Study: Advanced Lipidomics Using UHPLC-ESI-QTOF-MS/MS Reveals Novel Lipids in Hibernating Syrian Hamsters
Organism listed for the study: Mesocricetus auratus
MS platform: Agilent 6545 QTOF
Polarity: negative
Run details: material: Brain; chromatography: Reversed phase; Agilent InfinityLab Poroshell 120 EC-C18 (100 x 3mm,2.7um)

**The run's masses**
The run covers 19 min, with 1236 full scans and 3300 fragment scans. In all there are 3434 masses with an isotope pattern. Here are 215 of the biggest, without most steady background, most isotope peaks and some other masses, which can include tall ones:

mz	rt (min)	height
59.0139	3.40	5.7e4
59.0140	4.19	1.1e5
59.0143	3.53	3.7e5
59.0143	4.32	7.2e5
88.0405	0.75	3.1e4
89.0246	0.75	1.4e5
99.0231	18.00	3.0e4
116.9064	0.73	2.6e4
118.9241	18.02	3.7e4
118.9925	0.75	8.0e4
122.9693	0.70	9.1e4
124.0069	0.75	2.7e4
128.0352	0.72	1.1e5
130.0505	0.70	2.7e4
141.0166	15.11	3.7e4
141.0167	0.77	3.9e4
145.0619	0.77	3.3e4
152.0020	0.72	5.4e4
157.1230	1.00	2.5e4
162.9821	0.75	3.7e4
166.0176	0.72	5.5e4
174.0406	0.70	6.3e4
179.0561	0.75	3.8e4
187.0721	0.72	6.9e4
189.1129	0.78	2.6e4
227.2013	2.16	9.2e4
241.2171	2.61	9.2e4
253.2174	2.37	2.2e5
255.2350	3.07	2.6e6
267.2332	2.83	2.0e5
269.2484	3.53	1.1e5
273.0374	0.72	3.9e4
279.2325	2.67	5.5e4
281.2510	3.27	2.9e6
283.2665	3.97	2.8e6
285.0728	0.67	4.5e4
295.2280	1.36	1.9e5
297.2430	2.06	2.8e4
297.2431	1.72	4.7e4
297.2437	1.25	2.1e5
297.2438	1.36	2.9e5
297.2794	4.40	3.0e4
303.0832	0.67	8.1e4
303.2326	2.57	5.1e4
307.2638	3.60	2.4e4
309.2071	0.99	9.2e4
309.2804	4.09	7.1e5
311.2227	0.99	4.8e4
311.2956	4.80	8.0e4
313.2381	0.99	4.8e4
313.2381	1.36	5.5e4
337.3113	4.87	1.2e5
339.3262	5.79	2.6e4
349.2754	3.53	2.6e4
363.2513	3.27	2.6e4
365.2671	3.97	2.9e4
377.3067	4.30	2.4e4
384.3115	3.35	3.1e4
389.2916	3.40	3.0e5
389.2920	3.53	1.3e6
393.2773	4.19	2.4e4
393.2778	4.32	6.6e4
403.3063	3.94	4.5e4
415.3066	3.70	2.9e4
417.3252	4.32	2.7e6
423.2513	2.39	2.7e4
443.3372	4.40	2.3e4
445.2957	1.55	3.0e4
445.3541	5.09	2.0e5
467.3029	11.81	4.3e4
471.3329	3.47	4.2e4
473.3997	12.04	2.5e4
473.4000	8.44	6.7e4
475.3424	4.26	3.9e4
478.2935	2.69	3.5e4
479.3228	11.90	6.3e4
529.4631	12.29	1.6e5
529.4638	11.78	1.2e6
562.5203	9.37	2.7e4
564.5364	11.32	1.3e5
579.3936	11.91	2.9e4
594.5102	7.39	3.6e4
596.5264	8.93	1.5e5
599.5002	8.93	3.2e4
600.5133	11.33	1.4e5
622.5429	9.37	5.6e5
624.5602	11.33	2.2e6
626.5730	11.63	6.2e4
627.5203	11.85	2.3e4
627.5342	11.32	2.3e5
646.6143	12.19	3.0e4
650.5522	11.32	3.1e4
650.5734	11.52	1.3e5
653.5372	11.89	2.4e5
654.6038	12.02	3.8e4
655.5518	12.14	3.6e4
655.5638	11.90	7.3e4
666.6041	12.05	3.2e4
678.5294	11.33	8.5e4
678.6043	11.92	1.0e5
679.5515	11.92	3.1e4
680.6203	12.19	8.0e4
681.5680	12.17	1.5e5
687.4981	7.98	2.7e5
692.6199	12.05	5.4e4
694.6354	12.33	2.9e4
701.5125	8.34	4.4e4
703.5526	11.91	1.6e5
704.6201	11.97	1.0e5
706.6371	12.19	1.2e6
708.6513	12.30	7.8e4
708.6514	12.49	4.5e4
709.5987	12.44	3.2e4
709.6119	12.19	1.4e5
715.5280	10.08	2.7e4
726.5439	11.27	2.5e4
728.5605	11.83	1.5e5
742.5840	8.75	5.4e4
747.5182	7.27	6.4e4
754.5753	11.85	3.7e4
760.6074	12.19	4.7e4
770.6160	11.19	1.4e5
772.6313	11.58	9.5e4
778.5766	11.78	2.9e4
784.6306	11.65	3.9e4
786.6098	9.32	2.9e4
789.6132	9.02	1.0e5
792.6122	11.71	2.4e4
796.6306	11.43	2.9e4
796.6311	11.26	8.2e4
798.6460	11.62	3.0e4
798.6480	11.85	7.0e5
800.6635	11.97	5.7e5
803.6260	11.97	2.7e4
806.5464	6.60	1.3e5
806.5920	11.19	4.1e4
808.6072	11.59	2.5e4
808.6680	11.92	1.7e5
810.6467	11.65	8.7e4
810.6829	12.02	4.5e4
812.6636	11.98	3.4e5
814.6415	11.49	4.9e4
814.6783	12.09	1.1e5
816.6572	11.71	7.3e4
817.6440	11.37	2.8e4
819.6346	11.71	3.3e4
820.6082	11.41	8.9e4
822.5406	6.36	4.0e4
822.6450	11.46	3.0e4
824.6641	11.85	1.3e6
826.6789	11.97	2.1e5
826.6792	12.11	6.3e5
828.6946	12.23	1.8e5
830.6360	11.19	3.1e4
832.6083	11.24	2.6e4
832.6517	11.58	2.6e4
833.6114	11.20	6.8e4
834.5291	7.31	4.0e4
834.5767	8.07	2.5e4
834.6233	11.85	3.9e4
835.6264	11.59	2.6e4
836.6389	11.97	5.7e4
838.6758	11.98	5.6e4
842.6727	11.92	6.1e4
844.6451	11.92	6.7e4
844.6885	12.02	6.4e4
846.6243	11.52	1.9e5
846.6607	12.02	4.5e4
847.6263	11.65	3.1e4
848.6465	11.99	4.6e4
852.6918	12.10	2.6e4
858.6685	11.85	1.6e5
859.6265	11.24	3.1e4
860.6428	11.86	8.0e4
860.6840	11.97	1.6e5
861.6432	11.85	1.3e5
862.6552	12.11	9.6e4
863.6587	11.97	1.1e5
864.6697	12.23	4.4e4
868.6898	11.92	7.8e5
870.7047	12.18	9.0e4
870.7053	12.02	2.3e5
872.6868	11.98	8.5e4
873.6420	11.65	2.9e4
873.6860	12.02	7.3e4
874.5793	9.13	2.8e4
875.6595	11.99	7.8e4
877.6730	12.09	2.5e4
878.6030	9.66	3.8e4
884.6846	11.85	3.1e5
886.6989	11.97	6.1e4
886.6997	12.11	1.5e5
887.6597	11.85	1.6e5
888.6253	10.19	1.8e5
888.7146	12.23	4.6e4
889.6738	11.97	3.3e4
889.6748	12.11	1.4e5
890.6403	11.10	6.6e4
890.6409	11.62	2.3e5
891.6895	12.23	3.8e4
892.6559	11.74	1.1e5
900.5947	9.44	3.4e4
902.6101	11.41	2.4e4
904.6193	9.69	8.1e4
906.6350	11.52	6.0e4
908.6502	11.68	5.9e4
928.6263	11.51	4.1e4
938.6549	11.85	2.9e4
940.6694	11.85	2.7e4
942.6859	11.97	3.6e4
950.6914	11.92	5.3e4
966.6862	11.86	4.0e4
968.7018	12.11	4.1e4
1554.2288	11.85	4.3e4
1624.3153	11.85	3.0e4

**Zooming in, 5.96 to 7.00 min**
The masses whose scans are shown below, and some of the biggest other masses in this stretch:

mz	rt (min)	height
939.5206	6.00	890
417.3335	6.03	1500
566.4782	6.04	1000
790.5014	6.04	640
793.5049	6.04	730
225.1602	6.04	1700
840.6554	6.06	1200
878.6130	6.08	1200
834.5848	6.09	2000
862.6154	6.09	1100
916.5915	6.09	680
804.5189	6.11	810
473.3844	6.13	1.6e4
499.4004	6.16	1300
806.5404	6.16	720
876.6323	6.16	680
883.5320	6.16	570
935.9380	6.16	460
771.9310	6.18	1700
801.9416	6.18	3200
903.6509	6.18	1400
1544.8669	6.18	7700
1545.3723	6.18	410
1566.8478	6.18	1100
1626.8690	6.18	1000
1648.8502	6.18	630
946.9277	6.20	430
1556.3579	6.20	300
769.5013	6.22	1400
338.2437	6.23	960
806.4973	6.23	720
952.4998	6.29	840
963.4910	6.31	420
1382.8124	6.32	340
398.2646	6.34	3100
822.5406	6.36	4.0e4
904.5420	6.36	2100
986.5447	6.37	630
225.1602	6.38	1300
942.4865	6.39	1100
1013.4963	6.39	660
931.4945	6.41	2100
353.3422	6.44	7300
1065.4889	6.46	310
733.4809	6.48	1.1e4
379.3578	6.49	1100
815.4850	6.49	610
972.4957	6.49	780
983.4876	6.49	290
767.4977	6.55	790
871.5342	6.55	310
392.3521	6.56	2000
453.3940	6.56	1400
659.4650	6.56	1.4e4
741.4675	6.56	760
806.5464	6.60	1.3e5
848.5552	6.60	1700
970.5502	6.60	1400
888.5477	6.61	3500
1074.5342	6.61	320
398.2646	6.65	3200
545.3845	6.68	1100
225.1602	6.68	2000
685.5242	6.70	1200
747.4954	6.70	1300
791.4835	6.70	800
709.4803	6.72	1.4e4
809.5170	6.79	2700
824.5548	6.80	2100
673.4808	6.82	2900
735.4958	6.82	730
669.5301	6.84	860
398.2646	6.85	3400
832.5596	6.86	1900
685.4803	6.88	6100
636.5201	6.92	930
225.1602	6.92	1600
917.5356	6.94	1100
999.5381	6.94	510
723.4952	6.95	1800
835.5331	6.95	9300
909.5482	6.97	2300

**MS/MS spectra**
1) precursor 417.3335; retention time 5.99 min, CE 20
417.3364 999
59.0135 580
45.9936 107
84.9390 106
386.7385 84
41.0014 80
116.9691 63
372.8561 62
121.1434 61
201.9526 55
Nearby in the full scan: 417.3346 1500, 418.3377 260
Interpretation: Candidate ion formulas, none certain: C22H45N2O5-, score 0.15. By mass alone: 59.0135 C2H3O2-.

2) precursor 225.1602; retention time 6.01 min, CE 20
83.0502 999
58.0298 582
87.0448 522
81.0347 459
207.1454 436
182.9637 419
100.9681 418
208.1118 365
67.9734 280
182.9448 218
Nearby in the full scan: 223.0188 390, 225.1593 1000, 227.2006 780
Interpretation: Likely formula C12H22N2O2 ([M-H]-, ion C12H21N2O2-). Estimated probability 0.72.
Ranked candidates for C12H22N2O2 [M-H]-:
- 14% 1,8-diazacyclotetradeca-7,14-diene-7,14-diol, OC1=NCCCCCC(O)=NCCCCC1
- 86% something else

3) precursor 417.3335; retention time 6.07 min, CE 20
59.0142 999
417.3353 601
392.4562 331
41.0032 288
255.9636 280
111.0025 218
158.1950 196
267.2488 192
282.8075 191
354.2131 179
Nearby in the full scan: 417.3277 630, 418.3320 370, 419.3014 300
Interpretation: By mass alone: 59.0142 C2H3O2-, 41.0032 C2HO-.

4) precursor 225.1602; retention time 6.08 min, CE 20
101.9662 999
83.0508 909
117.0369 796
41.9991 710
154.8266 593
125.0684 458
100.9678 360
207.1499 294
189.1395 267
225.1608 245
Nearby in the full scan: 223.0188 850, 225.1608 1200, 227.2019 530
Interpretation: Best ion formula, uncertain: C12H21N2O2-. Much of the strong signal is not assigned to this ion.

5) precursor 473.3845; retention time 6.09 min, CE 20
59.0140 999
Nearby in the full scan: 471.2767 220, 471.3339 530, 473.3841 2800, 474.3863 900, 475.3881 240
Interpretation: Likely formula C27H54O6 ([M-H]-, ion C27H53O6-). Estimated probability 0.74.

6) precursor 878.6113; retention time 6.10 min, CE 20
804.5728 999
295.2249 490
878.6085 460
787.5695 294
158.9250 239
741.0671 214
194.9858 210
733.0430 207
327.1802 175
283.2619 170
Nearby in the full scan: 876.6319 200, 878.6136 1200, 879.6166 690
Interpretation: Best ion formula, uncertain: C46H89NO12P-.

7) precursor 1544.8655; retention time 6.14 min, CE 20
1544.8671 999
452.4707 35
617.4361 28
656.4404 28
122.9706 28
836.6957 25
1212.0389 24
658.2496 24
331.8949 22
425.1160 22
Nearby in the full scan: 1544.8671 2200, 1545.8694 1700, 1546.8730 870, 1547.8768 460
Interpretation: Best ion formula, uncertain: C73H130N3O31-. This scan alone may not settle the call.

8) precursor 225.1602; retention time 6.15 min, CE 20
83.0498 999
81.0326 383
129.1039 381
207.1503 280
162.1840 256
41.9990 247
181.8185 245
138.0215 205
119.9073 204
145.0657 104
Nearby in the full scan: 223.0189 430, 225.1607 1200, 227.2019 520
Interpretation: Likely formula C12H22N2O2 ([M-H]-, ion C12H21N2O2-). Estimated probability 0.72. Likely class: Carboxylic acids and derivatives.
Ranked candidates for C12H22N2O2 [M-H]-:
- 12% 1,8-diazacyclotetradeca-7,14-diene-7,14-diol, OC1=NCCCCCC(O)=NCCCCC1
- 88% something else

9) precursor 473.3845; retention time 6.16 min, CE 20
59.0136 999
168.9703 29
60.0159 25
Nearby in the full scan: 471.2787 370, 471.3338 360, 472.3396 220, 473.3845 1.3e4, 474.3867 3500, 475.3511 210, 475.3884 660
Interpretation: Best ion formula, uncertain: C27H53O6-. Estimated probability 0.64.

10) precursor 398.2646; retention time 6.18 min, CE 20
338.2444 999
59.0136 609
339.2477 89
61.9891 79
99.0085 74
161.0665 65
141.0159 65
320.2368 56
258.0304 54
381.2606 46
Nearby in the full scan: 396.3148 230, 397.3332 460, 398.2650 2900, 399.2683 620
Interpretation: Candidate ion formulas, none certain: C20H36N3O5-, score 0.30. Losses from the precursor: C2H4O2 to 338.2444. By mass alone: 99.0085 C4H3O3-, 59.0136 C2H3O2-.

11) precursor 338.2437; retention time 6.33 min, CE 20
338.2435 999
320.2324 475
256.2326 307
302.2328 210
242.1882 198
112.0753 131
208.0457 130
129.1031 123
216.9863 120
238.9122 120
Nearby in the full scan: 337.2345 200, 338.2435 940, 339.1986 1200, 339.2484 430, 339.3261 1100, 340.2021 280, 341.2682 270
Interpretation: Losses from the precursor: H2O to 320.2324. By mass alone: 129.1031 C6H13N2O-.

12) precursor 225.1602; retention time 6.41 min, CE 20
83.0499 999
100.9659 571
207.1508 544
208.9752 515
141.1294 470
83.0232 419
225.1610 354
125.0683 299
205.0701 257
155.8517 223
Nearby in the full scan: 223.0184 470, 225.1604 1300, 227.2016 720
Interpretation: Best ion formula, uncertain: C12H21N2O2-. Much of the strong signal is not assigned to this ion.

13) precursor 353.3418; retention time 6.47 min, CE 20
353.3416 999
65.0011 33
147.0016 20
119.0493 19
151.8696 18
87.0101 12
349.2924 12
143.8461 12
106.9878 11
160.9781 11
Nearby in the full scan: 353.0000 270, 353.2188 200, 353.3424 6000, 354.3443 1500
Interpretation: Best ion formula, uncertain: C23H45O2-.

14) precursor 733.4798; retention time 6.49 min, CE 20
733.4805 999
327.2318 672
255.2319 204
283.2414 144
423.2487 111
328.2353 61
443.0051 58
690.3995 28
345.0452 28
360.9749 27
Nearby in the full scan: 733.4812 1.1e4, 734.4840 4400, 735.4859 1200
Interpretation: Likely formula C42H71O8P ([M-H]-, ion C42H70O8P-). Estimated probability 0.95. Likely class: Glycerophospholipids.
Ranked candidates for C42H71O8P [M-H]-:
- 20% CCC=CCC=CCC=CCC=CCC=CCC=CCCC(=O)OC(COC(=O)CCCCCCCCCCCCCC)COP(=O)(O)OCC
- 9% CCC=CCC=CCC=CCCCCCCCC(=O)OCC(COP(=O)(O)OCCC)OC(=O)CCCCCCCC=CCC=CCC=CCC
- 9% CCC=CCC=CCC=CCC=CCC=CCC=CCCC(=O)OC(COC(=O)CCCCCCCCCCCCCCC)COP(=O)(O)OC
- 62% something else

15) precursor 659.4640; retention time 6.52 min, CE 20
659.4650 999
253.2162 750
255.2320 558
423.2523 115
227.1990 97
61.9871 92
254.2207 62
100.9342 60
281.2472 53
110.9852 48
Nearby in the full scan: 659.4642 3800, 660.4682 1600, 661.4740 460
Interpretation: Composition C36H68O8P-; not identified further. Estimated probability 1.00. Likely class: Glycerophospholipids.

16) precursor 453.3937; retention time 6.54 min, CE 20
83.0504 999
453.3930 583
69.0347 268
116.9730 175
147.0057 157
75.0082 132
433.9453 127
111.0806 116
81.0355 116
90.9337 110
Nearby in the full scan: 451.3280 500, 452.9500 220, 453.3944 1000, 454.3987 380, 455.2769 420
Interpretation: Best ion formula, uncertain: C28H53O4-. Estimated probability 0.58. Likely class: Fatty Acyls.

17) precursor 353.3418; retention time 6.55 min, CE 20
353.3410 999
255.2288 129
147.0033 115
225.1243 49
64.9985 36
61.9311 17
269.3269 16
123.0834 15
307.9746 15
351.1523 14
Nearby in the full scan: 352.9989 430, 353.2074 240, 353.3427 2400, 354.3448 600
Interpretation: Best ion formula, uncertain: C23H45O2-.

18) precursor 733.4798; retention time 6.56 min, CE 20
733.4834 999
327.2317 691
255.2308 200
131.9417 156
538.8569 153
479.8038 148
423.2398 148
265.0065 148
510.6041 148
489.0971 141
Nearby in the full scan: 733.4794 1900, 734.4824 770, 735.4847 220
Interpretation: Likely the lipid PA 39:6 (C42H71O8P, [M-H]-).

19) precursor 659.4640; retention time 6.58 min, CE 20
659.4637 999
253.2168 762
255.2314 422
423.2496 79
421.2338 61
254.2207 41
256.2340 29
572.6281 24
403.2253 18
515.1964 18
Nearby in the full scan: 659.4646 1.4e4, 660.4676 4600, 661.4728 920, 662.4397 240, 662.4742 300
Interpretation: Likely formula C36H69O8P ([M-H]-, ion C36H68O8P-). Estimated probability 0.97. Likely class: Glycerophospholipids.
Ranked candidates for C36H69O8P [M-H]-:
- 29% CCCCC=CCCCCCCCCCC(=O)OC(COC(=O)CCCCCCCCCCCCCCC)COP(=O)(O)OC
- 71% something else

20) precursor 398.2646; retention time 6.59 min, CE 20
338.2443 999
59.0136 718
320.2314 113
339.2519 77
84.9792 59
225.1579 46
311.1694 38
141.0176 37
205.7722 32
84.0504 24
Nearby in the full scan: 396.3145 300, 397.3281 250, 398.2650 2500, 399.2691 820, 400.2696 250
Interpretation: Best ion formula, uncertain: C20H36N3O5-. Estimated probability 0.89.

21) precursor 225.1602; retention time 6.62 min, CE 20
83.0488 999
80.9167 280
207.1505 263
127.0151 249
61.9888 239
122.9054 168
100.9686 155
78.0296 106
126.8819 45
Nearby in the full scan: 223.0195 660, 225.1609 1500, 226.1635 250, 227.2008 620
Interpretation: Best ion formula, uncertain: C12H21N2O2-.

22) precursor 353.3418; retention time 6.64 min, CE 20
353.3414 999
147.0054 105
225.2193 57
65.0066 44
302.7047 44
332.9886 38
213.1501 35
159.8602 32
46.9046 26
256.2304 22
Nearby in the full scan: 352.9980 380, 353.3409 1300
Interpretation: Best ion formula, uncertain: C23H45O2-.

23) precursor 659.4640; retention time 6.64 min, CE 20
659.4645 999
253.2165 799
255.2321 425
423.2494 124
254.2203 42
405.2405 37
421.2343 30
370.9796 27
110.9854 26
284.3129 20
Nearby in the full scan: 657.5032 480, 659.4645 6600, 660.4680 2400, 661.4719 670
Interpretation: Likely formula C36H69O8P ([M-H]-, ion C36H68O8P-). Estimated probability 0.96. Likely class: Glycerophospholipids.
Ranked candidates for C36H69O8P [M-H]-:
- 29% CCCCC=CCCCCCCCCCC(=O)OC(COC(=O)CCCCCCCCCCCCCCC)COP(=O)(O)OC
- 71% something else

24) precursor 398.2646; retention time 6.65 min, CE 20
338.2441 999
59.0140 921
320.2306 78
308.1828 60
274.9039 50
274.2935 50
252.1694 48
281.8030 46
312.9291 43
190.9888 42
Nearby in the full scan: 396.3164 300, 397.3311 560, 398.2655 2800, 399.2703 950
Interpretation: Best ion formula, uncertain: C20H36N3O5-. This scan alone may not settle the call. Estimated probability 0.88.

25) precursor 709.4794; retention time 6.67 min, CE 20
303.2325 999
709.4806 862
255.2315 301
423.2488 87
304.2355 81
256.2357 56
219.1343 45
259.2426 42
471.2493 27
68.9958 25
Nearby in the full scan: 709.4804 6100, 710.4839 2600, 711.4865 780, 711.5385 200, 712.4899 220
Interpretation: Likely formula C40H71O8P ([M-H]-, ion C40H70O8P-). Estimated probability 0.97. Likely class: Glycerophospholipids.
Ranked candidates for C40H71O8P [M-H]-:
- 16% CCCCCC=CCC=CCC=CCC=CCCCC(=O)OC(COC(=O)CCCCCCCCCCCCCCC)COP(=O)(O)OC (in silico)
- 11% CCC=CCC=CCC=CCCCCCCCC(=O)OC(COC(=O)CCCCCCCC=CCCCCCCCC)COP(=O)(O)OC
- 4% CCCCCC=CCC=CCC=CCC=CCCCC(=O)OC(COC(=O)CCCCCCCCCCCCCCC)COP(=O)(O)CO
- 4% CCCCC=CCCCCCCCC(=O)OCC(COP(=O)(O)OC)OC(=O)CCCCCCCCC=CCC=CCC=CCCCCC
- 4% CCC=CCC=CCC=CCC=CCCCCCCC(=O)OC(COC(=O)CCCCCCCCCCCCCC)COP(=O)(O)OCC
- 61% something else

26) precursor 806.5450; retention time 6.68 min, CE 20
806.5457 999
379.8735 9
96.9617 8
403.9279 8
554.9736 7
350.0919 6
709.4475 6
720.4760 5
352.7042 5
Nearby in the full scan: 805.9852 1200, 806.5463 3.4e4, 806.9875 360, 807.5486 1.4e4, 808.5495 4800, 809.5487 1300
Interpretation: Best ion formula, uncertain: C42H80NO11S-.

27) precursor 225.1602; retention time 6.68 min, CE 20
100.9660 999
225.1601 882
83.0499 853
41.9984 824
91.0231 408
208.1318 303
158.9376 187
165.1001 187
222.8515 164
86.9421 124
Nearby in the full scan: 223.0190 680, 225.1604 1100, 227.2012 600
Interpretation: Best ion formula, uncertain: C12H21N2O2-.

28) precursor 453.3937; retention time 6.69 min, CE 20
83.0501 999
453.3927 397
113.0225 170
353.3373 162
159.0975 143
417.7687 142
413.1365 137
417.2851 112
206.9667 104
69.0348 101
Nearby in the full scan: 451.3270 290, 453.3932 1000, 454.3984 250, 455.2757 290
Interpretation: Best ion formula, uncertain: C28H53O4-. Estimated probability 0.63. Likely class: Fatty Acyls.

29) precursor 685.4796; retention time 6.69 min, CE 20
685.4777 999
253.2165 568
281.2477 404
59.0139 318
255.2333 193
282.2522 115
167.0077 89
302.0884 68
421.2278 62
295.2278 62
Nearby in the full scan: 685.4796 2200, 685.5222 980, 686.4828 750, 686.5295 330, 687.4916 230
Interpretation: Likely formula C38H71O8P ([M-H]-, ion C38H70O8P-). Estimated probability 0.98. Likely class: Glycerophospholipids.
Ranked candidates for C38H71O8P [M-H]-:
- 29% CCCCC=CCCCCCCCCCC(=O)OC(COC(=O)CCCCCCCCCC=CCCCCCC)COP(=O)(O)OC
- 27% CCCCCCC=CCCCCCCCC(=O)OCC(COP(=O)(O)OC)OC(=O)CCCCCCCC=CCCCCCCCC
- 4% CCCCCCCC=CCCCCCCCC(=O)OCC(COP(=O)(O)OC)OC(=O)CCCCCCCC=CCCCCCCC
- 40% something else

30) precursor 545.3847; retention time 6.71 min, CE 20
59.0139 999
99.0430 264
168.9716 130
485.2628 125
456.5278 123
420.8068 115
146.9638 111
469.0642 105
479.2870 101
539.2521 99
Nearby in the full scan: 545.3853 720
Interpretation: Best ion formula, uncertain: C33H53O6-. Much of the strong signal is not assigned to this ion.

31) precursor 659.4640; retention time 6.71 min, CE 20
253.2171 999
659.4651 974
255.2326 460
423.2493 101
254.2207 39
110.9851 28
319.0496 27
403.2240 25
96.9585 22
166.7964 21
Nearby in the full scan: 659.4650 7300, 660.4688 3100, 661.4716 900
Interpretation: Likely formula C36H69O8P ([M-H]-, ion C36H68O8P-). Estimated probability 0.97. Likely class: Glycerophospholipids.
Ranked candidates for C36H69O8P [M-H]-:
- 29% CCCCC=CCCCCCCCCCC(=O)OC(COC(=O)CCCCCCCCCCCCCCC)COP(=O)(O)OC
- 71% something else

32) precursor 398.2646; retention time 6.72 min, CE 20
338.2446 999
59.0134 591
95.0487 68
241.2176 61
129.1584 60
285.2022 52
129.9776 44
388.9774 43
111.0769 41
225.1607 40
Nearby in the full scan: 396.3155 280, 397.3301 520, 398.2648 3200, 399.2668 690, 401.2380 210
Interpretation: Best ion formula, uncertain: C20H36N3O5-. Estimated probability 0.89.

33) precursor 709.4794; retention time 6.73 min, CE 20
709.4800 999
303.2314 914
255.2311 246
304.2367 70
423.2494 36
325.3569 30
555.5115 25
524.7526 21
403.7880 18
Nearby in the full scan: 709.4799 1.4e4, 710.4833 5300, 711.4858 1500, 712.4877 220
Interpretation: Likely formula C40H71O8P ([M-H]-, ion C40H70O8P-). Estimated probability 0.78. Likely class: Glycerophospholipids. This scan alone may not settle the call.
Ranked candidates for C40H71O8P [M-H]-:
- 12% CCC=CCC=CCC=CCC=CCCCCCCC(=O)OC(COC(=O)CCCCCCCCCCCCCCC)COP(=O)(O)OC
- 7% CCC=CCC=CCC=CCC=CCCCCCCC(=O)OC(COC(=O)CCCCCCCCCCCCCC)COP(=O)(O)OCC
- 81% something else

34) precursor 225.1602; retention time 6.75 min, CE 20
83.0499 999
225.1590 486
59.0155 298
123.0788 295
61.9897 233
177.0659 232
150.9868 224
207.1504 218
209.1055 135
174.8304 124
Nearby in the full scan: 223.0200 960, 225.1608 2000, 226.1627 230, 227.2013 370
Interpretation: Composition C12H21N2O2-; not identified further.

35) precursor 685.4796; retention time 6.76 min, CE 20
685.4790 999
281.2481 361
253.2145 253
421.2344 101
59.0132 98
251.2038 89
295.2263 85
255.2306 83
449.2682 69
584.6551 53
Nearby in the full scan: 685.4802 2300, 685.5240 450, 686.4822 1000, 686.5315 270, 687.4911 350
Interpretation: Likely formula C38H71O8P ([M-H]-, ion C38H70O8P-).

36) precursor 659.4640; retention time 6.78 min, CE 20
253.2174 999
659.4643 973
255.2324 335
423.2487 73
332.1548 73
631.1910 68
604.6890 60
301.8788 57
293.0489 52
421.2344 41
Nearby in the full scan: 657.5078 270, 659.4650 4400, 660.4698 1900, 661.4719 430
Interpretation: Likely formula C36H69O8P ([M-H]-, ion C36H68O8P-). Estimated probability 0.94. Likely class: Glycerophospholipids.
Ranked candidates for C36H69O8P [M-H]-:
- 29% CCCCC=CCCCCCCCCCC(=O)OC(COC(=O)CCCCCCCCCCCCCCC)COP(=O)(O)OC
- 71% something else

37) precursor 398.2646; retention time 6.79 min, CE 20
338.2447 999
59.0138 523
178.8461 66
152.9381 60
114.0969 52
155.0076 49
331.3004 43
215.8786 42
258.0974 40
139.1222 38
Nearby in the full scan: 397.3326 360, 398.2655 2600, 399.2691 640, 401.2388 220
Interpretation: Best ion formula, uncertain: C20H36N3O5-. This scan alone may not settle the call. Estimated probability 0.88.

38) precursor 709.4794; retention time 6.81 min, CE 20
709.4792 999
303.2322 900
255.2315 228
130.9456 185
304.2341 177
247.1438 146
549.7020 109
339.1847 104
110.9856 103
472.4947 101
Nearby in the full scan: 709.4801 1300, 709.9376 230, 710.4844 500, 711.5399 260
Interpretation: Likely formula C40H71O8P ([M-H]-, ion C40H70O8P-). Estimated probability 0.84. Likely class: Glycerophospholipids.
Ranked candidates for C40H71O8P [M-H]-:
- 15% CCC=CCC=CCC=CCC=CCCCCCCC(=O)OC(COC(=O)CCCCCCCCCCCCCCC)COP(=O)(O)OC
- 9% CCC=CCC=CCC=CCC=CCCCCCCC(=O)OC(COC(=O)CCCCCCCCCCCCCC)COP(=O)(O)OCC
- 76% something else

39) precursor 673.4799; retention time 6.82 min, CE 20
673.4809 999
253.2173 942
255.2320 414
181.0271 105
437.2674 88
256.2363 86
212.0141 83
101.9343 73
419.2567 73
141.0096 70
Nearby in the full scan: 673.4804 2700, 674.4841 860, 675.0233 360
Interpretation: Likely the lipid PA 34:1 (C37H71O8P, [M-H]-). Estimated probability 0.72.

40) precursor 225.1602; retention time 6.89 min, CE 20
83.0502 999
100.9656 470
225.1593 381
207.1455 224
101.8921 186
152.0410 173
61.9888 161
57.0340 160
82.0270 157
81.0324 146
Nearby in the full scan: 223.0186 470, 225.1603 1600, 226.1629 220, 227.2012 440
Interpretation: Composition C12H21N2O2-; not identified further.

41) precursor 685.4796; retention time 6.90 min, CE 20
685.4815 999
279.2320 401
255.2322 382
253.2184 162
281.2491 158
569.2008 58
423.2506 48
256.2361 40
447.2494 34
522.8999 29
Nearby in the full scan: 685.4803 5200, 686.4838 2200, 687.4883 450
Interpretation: Likely formula C38H71O8P ([M-H]-, ion C38H70O8P-). Estimated probability 0.89. Likely class: Glycerophospholipids. This scan alone may not settle the call.
Ranked candidates for C38H71O8P [M-H]-:
- 16% CCCCC=CCCCCCCCCCC(=O)OC(COC(=O)CCCCCCCCCC=CCCCCCC)COP(=O)(O)OC
- 16% CCCCCC=CCC=CCCCCCCCC(=O)OC(COC(=O)CCCCCCCCCCCCCCC)COP(=O)(O)OC
- 9% CCCCCCC=CCCCCCCCC(=O)OCC(COP(=O)(O)OC)OC(=O)CCCCCCCC=CCCCCCCCC
- 59% something else

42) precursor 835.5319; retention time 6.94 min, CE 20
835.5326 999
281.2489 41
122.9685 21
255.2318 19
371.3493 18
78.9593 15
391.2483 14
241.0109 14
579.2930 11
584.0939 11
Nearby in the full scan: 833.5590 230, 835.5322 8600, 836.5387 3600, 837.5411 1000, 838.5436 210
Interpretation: [M-H]- of PI 16:0_18:1, C43H81O13P (rule-based lipid annotation).

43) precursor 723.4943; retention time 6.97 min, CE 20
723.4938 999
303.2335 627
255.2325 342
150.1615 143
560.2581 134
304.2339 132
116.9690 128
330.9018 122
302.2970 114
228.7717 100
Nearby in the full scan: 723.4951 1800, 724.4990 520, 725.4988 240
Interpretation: Likely formula C41H73O8P ([M-H]-, ion C41H72O8P-). Estimated probability 0.82. Likely class: Glycerophospholipids.
Ranked candidates for C41H73O8P [M-H]-:
- 20% CCCCCC=CCC=CCC=CCC=CCCCC(=O)OC(COC(=O)CCCCCCCCCCCCCCC)COP(=O)(O)OCC
- 8% CCC=CCC=CCC=CCC=CCCCCCCC(=O)OC(COC(=O)CCCCCCCCCCCCCCCC)COP(=O)(O)OC
- 72% something else

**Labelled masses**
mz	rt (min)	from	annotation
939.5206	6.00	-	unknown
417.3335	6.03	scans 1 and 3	unknown
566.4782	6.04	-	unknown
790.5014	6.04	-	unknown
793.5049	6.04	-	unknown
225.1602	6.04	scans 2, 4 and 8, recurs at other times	probably C12H22N2O2 [M-H]- (perhaps background, or a peak's tail)
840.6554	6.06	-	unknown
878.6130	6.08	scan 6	tentatively C46H89NO12P-
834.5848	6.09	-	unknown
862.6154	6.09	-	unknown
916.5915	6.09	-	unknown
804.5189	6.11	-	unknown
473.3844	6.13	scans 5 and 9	probably C27H54O6 [M-H]-
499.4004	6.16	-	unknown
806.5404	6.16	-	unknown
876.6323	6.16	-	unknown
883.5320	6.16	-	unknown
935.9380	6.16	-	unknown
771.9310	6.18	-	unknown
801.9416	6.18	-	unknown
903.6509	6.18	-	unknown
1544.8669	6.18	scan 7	tentatively C73H130N3O31-, which with 1566.8478 and 1626.8690 fits [M-H]- of C73H131N3O31
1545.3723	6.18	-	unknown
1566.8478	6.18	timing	probably [M+Na-2H]- of the molecule that gives 1544.8669 (tentatively C73H131N3O31)
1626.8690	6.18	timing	probably [M-H+CH3COONa]- of the molecule that gives 1544.8669 (tentatively C73H131N3O31)
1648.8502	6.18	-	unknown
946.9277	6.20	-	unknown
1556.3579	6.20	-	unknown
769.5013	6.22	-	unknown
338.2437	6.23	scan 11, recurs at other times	unknown (perhaps background, or a peak's tail)
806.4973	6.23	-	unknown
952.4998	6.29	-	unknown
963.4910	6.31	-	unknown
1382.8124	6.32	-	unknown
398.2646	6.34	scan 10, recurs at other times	unknown (perhaps background, or a peak's tail)
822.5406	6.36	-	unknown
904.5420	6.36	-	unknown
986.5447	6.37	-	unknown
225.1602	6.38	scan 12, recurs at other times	tentatively C12H21N2O2- (the spectrum may be mixed) (perhaps background, or a peak's tail)
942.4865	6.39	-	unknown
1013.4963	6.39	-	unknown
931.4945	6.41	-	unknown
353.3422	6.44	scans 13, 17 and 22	tentatively C23H45O2-
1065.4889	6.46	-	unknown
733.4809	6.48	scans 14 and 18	likely PA 39:6, C42H71O8P [M-H]-
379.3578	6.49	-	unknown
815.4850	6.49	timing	probably [M-H+CH3COONa]- of the molecule that gives 733.4809 (likely PA 39:6)
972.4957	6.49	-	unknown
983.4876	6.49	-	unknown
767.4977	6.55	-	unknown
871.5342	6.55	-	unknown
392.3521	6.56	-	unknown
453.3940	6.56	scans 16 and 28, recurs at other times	tentatively C28H53O4- (perhaps background, or a peak's tail)
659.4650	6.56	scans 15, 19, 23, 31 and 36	probably C36H69O8P [M-H]-
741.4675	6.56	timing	probably [M-H+CH3COONa]- of the molecule that gives 659.4650 (C36H69O8P)
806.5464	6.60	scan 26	tentatively C42H80NO11S-
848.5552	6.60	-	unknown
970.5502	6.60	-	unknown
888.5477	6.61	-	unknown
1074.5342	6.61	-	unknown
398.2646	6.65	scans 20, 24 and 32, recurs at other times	tentatively C20H36N3O5- (perhaps background, or a peak's tail)
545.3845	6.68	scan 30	tentatively C33H53O6- (the spectrum may be mixed)
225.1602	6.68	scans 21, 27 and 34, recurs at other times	tentatively C12H21N2O2- (perhaps background, or a peak's tail)
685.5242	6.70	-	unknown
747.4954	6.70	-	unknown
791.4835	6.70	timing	probably [M-H+CH3COONa]- of the molecule that gives 709.4803 (C40H71O8P)
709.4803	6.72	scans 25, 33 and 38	probably C40H71O8P [M-H]-
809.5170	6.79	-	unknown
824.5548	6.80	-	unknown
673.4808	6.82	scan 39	likely PA 34:1, C37H71O8P [M-H]-
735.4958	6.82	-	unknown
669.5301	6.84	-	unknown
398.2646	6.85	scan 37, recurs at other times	tentatively C20H36N3O5- (perhaps background, or a peak's tail)
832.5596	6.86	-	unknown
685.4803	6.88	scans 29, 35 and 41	probably C38H71O8P [M-H]-
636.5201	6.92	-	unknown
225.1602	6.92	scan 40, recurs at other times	probably C12H21N2O2- (perhaps background, or a peak's tail)
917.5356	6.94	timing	probably [M-H+CH3COONa]- of the molecule that gives 835.5331 (PI 16:0_18:1)
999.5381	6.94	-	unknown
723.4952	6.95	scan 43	probably C41H73O8P [M-H]-
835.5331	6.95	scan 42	PI 16:0_18:1, C43H81O13P [M-H]-
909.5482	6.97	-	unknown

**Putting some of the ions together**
- At 6.18 min, 3 masses probably come from one molecule, C73H131N3O31: 1544.8669 [M-H]-, 1566.8478 [M+Na-2H]- and 1626.8690 [M-H+CH3COONa]-.
- At 6.48 min, 2 masses probably come from one molecule, likely PA 39:6 (C42H71O8P): 733.4809 [M-H]- and 815.4850 [M-H+CH3COONa]-.
- At 6.56 min, 2 masses probably come from one molecule, C36H69O8P: 659.4650 [M-H]- and 741.4675 [M-H+CH3COONa]-.
- At 6.72 min, 2 masses probably come from one molecule, C40H71O8P: 709.4803 [M-H]- and 791.4835 [M-H+CH3COONa]-.
- At 6.95 min, 2 masses probably come from one molecule, PI 16:0_18:1 (C43H81O13P): 835.5331 [M-H]- and 917.5356 [M-H+CH3COONa]-.